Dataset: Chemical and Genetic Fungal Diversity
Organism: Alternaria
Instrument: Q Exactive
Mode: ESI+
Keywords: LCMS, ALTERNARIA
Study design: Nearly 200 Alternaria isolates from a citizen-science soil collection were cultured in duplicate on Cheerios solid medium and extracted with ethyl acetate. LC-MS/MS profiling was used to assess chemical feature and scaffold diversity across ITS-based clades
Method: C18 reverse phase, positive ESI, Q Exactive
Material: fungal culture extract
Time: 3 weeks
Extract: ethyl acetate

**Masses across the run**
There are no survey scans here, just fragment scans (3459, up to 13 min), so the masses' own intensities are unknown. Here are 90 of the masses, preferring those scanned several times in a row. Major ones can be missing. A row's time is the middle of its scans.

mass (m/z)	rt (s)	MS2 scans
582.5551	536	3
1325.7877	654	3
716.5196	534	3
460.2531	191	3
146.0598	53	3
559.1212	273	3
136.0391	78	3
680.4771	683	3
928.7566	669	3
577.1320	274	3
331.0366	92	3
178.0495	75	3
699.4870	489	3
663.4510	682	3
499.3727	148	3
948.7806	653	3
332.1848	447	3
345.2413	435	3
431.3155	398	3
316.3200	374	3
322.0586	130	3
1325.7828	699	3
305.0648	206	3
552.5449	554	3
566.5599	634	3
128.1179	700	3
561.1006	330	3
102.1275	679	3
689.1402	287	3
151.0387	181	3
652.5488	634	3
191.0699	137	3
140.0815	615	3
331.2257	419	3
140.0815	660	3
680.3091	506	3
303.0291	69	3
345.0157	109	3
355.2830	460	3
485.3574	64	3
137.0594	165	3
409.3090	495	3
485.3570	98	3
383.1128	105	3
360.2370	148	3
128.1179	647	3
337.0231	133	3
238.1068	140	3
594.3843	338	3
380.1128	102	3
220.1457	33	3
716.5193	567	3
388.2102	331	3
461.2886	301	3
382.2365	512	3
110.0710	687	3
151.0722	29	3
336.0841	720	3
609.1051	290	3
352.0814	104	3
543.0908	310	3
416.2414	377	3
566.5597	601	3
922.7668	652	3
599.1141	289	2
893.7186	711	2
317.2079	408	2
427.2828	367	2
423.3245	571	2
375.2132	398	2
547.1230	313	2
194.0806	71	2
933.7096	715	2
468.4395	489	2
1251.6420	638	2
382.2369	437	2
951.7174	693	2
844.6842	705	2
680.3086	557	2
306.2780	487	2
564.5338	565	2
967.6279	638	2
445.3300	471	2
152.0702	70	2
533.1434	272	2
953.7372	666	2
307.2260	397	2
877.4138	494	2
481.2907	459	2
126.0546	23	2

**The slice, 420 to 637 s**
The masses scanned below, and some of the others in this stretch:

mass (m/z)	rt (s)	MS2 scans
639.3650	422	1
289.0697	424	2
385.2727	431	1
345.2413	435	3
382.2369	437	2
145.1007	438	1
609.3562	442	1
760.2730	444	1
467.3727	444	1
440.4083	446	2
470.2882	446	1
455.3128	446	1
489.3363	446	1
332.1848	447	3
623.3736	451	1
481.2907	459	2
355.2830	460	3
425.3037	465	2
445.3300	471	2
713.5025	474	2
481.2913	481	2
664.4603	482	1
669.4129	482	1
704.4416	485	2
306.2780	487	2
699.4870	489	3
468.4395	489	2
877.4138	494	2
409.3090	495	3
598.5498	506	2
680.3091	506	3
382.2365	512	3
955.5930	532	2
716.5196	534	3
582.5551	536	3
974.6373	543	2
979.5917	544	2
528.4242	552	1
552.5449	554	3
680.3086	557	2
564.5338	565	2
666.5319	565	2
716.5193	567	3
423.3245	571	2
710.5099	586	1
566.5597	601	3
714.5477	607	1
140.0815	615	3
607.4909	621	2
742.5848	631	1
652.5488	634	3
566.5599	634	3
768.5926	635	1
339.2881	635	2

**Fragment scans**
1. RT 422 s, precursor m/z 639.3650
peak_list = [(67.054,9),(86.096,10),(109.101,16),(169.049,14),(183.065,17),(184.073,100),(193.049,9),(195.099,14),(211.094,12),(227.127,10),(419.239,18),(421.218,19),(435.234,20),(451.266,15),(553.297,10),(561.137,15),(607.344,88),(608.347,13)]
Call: By mass alone: 169.049 C8H9O4+, 109.101 C8H13+, 86.096 C5H12N+, 67.054 C5H7+.

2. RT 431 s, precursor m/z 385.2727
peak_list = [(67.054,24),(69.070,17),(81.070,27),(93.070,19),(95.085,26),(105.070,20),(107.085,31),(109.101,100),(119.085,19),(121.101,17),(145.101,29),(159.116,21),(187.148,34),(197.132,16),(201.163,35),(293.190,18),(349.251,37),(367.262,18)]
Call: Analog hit: Dehydroeburicoic acid | C=C(CCC(C(=O)O)C1CCC2(C)C3=CCC4C(C)(CCC(O)C4(C)C)C3=CCC12C)C(C)C | [M+H]+ | delta -84.0939 | -C6H12. 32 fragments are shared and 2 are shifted. So [M+H]+ of C25H36O3. The formula is firmer than the structure.
Annotated peaks: 67.054 = C5H7+ | 69.070 = C5H9+ | 81.070 = C6H9+ | 93.070 = C7H9+ | 95.085 = C7H11+ | 105.070 = C8H9+ | 107.085 = C8H11+ | 109.101 = C8H13+ | 119.085 = C9H11+ | 121.101 = C9H13+ | 145.101 = C11H13+ | 159.116 = C12H15+ | 187.148 = C14H19+ | 197.132 = C15H17+ | 201.163 = C15H21+

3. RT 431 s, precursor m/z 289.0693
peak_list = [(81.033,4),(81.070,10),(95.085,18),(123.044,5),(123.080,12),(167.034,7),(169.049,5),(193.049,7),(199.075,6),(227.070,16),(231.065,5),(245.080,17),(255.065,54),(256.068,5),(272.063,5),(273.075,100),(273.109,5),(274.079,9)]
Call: C15H13O6+; most likely C15H12O6 as [M+H]+. No structure assigned.

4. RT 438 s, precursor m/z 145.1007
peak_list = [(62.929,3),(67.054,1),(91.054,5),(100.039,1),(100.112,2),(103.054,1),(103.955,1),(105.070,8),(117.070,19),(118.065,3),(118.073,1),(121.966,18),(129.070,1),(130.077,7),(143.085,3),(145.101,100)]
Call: The ion is C11H13+.
Annotated peaks: 67.054 = C5H7+ loss of C6H6 | 91.054 = C7H7+ loss of C4H6 | 103.054 = C8H7+ loss of C3H6 | 105.070 = C8H9+ loss of C3H4 | 117.070 = C9H9+ loss of C2H4 | 129.070 = C10H9+ loss of CH4 | 130.077 = C10H10+• | 145.101 = C11H13+ (precursor)

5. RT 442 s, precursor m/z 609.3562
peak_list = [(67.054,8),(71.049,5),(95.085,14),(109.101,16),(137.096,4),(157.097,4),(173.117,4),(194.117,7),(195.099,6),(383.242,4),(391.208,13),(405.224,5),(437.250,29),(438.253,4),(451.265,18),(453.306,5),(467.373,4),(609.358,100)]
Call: By mass alone: 173.117 C9H17O3+, 157.097 C7H13N2O2+, 137.096 C9H13O+, 109.101 C8H13+, 95.085 C7H11+, 71.049 C4H7O+, 67.054 C5H7+. Tentative formulas, best first: C27H50N6NaO8+, score 0.23.

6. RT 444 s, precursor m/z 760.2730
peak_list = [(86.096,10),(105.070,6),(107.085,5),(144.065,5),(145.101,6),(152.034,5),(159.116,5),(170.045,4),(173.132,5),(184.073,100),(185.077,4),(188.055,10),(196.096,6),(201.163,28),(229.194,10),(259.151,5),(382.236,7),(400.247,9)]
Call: By mass alone: 173.132 C13H17+, 145.101 C11H13+, 105.070 C8H9+, 86.096 C5H12N+.

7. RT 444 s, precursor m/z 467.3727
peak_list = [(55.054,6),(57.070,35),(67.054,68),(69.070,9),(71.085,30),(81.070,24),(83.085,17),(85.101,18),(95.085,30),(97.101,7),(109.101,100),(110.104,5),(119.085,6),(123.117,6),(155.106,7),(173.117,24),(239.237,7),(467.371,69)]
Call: Tentative composition C28H51O5+.
Annotated peaks: 55.054 = C4H7+ | 57.070 = C4H9+ | 67.054 = C5H7+ | 69.070 = C5H9+ | 71.085 = C5H11+ | 81.070 = C6H9+ | 83.085 = C6H11+ | 85.101 = C6H13+ | 95.085 = C7H11+ | 97.101 = C7H13+ | 109.101 = C8H13+ | 119.085 = C9H11+ | 123.117 = C9H15+ | 155.106 = C9H15O2+ | 173.117 = C9H17O3+ | 239.237 = C16H31O+ | 467.371 = C28H51O5+ (precursor)

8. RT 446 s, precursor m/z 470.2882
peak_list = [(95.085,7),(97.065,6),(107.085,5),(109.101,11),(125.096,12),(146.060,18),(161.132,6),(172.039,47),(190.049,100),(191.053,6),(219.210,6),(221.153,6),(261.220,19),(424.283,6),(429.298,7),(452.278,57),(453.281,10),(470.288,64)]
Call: The ion is C28H40NO5+.
Annotated peaks: 95.085 = C7H11+ | 97.065 = C6H9O+ | 107.085 = C8H11+ | 109.101 = C8H13+ | 125.096 = C8H13O+ | 146.060 = C9H8NO+ | 161.132 = C12H17+ | 172.039 = C10H6NO2+ | 190.049 = C10H8NO3+ | 219.210 = C16H27+ | 221.153 = C14H21O2+ | 261.220 = C18H29O+ | 424.283 = C27H38NO3+ loss of CH2O2 | 452.278 = C28H38NO4+ loss of H2O | 470.288 = C28H40NO5+ (precursor)

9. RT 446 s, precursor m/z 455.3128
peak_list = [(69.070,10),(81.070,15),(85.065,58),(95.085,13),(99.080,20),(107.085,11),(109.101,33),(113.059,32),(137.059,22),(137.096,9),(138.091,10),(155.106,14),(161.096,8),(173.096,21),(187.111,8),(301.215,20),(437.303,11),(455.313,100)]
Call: Tentative composition C29H43O4+.
Annotated peaks: 69.070 = C5H9+ | 81.070 = C6H9+ | 85.065 = C5H9O+ | 95.085 = C7H11+ | 99.080 = C6H11O+ | 107.085 = C8H11+ | 109.101 = C8H13+ | 113.059 = C6H9O2+ | 137.059 = C8H9O2+ | 137.096 = C9H13O+ | 155.106 = C9H15O2+ | 161.096 = C11H13O+ | 173.096 = C12H13O+ | 187.111 = C13H15O+ | 301.215 = C20H29O2+ | 437.303 = C29H41O3+ loss of H2O | 455.313 = C29H43O4+ (precursor)

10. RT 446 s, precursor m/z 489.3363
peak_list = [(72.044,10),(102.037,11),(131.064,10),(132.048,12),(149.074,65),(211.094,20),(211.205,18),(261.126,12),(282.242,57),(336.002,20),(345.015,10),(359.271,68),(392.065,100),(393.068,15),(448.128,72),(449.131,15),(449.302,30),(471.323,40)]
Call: C25H49N2O5S+; most likely C25H48N2O5S as [M+H]+. No structure assigned.
Annotated peaks: 72.044 = C3H6NO+ | 102.037 = C4H8NS+ | 131.064 = C5H11N2S+ | 132.048 = C5H10NOS+ | 149.074 = C5H13N2OS+ | 211.205 = C14H27O+ | 282.242 = C17H32NO2+ | 359.271 = C19H39N2O2S+ | 449.302 = C22H45N2O5S+ loss of C3H4 | 471.323 = C25H47N2O4S+ loss of H2O

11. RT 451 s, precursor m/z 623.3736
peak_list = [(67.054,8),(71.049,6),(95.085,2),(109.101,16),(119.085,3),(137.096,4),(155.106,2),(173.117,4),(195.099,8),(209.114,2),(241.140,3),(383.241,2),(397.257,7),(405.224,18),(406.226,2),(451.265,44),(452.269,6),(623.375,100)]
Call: C32H56NaO10+; most likely C32H56O10 as [M+Na]+. No structure assigned.
Annotated peaks: 67.054 = C5H7+ | 71.049 = C4H7O+ | 95.085 = C7H11+ | 109.101 = C8H13+ | 119.085 = C9H11+ | 137.096 = C9H13O+ | 155.106 = C9H15O2+ | 173.117 = C9H17O3+ | 195.099 = C9H16NaO3+ | 209.114 = C10H18NaO3+ | 241.140 = C11H22NaO4+ | 383.241 = C21H35O6+ | 397.257 = C22H37O6+ | 405.224 = C21H34NaO6+ | 451.265 = C23H40NaO7+ | 623.375 = C32H56NaO10+ (precursor)

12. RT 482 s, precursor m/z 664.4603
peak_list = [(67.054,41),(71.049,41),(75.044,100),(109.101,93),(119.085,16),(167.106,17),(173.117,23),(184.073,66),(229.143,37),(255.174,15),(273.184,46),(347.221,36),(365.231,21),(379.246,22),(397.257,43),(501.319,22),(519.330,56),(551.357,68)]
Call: By mass alone: 173.117 C9H17O3+, 119.085 C9H11+, 109.101 C8H13+, 75.044 C3H7O2+, 71.049 C4H7O+, 67.054 C5H7+.

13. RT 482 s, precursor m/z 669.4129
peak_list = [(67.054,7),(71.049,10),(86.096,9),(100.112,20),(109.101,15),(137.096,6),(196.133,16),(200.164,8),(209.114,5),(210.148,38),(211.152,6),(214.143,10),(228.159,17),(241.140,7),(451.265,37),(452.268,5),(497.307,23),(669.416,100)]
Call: By mass alone: 137.096 C9H13O+, 109.101 C8H13+, 100.112 C6H14N+, 86.096 C5H12N+, 71.049 C4H7O+, 67.054 C5H7+. Commonly read as 86.096 (leucine or isoleucine immonium), though other structures fit.

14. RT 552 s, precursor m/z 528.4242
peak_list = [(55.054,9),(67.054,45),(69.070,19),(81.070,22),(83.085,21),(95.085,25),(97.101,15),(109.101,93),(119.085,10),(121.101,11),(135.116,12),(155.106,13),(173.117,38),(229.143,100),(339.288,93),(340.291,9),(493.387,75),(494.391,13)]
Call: The ion is C30H58NO6+.
Annotated peaks: 55.054 = C4H7+ | 67.054 = C5H7+ | 69.070 = C5H9+ | 81.070 = C6H9+ | 83.085 = C6H11+ | 95.085 = C7H11+ | 97.101 = C7H13+ | 109.101 = C8H13+ | 119.085 = C9H11+ | 121.101 = C9H13+ | 135.116 = C10H15+ | 155.106 = C9H15O2+ | 173.117 = C9H17O3+ | 229.143 = C12H21O4+ | 339.288 = C21H39O3+ | 493.387 = C30H53O5+ loss of H2O + NH3

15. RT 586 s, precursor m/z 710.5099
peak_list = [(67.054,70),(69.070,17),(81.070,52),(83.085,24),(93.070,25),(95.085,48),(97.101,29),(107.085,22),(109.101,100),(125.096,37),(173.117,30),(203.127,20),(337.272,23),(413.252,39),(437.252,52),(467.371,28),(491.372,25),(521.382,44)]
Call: Tentative formulas, best first: C40H73NO7P+, score 0.77. Top candidate: [M+H]+ of C40H72NO7P. Under C40H73NO7P+: fragments: 337.272 C21H37O3+, 203.127 C10H19O4+, 173.117 C9H17O3+, 125.096 C8H13O+, 109.101 C8H13+, 107.085 C8H11+, 97.101 C7H13+, 95.085 C7H11+, 93.070 C7H9+, 83.085 C6H11+, 81.070 C6H9+, 69.070 C5H9+, 67.054 C5H7+.

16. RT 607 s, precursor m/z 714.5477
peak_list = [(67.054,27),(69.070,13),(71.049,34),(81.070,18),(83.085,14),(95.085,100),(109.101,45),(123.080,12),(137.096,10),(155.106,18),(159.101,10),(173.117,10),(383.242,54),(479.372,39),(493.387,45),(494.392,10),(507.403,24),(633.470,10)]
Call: Tentative composition C38H77NNaO9+. This ion alone may not settle the call.
Annotated peaks: 67.054 = C5H7+ | 69.070 = C5H9+ | 71.049 = C4H7O+ | 81.070 = C6H9+ | 83.085 = C6H11+ | 95.085 = C7H11+ | 109.101 = C8H13+ | 123.080 = C8H11O+ | 137.096 = C9H13O+ | 155.106 = C9H15O2+ | 159.101 = C8H15O3+ | 173.117 = C9H17O3+ | 383.242 = C21H35O6+

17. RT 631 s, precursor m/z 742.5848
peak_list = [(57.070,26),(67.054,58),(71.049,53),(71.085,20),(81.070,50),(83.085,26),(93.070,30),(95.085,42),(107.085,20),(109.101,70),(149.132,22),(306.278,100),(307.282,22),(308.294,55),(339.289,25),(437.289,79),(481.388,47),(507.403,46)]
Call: By mass alone: 149.132 C11H17+, 109.101 C8H13+, 107.085 C8H11+, 95.085 C7H11+, 93.070 C7H9+, 83.085 C6H11+, 81.070 C6H9+, 71.085 C5H11+, 71.049 C4H7O+, 67.054 C5H7+, 57.070 C4H9+.

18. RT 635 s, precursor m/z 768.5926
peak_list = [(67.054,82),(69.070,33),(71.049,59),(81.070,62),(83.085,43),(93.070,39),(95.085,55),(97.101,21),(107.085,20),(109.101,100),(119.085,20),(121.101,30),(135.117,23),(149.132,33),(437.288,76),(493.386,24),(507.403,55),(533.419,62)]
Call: By mass alone: 149.132 C11H17+, 135.117 C10H15+, 121.101 C9H13+, 119.085 C9H11+, 109.101 C8H13+, 107.085 C8H11+, 97.101 C7H13+, 95.085 C7H11+, 93.070 C7H9+, 83.085 C6H11+, 81.070 C6H9+, 71.049 C4H7O+, 69.070 C5H9+, 67.054 C5H7+.

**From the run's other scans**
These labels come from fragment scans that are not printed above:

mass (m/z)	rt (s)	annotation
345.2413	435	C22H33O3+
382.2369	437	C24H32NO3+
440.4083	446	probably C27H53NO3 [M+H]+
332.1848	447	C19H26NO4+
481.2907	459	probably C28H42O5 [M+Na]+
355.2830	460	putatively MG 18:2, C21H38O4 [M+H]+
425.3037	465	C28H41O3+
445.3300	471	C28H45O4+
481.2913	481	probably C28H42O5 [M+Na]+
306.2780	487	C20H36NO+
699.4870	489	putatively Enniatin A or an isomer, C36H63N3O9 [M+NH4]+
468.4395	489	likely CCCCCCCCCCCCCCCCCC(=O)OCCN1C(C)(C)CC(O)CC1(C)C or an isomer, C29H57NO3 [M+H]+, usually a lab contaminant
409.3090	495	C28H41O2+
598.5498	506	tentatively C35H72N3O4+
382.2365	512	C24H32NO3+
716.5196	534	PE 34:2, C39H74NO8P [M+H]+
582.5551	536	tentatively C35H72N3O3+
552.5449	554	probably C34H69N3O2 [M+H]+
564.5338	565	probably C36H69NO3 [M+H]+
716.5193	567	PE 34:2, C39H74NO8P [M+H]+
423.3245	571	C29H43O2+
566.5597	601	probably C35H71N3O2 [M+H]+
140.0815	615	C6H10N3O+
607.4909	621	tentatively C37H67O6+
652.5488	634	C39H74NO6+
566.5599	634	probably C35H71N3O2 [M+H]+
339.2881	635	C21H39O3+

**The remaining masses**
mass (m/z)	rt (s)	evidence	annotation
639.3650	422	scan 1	unknown
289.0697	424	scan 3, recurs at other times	probably C15H12O6 [M+H]+ (perhaps background, or a peak's tail)
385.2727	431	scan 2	probably C25H36O3 [M+H]+
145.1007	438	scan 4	C11H13+
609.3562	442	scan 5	unknown
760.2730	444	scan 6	unknown
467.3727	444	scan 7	tentatively C28H51O5+
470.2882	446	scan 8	C28H40NO5+
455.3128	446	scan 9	tentatively C29H43O4+
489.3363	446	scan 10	probably C25H48N2O5S [M+H]+
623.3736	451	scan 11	probably C32H56O10 [M+Na]+
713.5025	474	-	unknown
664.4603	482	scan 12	unknown
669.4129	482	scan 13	unknown
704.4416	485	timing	probably [M+Na]+ of the molecule that gives 699.4870 (putatively Enniatin A or an isomer)
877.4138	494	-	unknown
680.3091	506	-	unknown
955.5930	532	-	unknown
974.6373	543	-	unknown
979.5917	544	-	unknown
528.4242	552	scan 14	C30H58NO6+
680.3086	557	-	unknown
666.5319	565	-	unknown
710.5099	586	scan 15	unknown
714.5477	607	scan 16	tentatively C38H77NNaO9+
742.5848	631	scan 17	unknown
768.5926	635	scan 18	unknown

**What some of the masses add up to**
- At 489 s, 2 masses probably come from one molecule, putatively Enniatin A or an isomer (C36H63N3O9): 699.4870 [M+NH4]+ and 704.4416 [M+Na]+.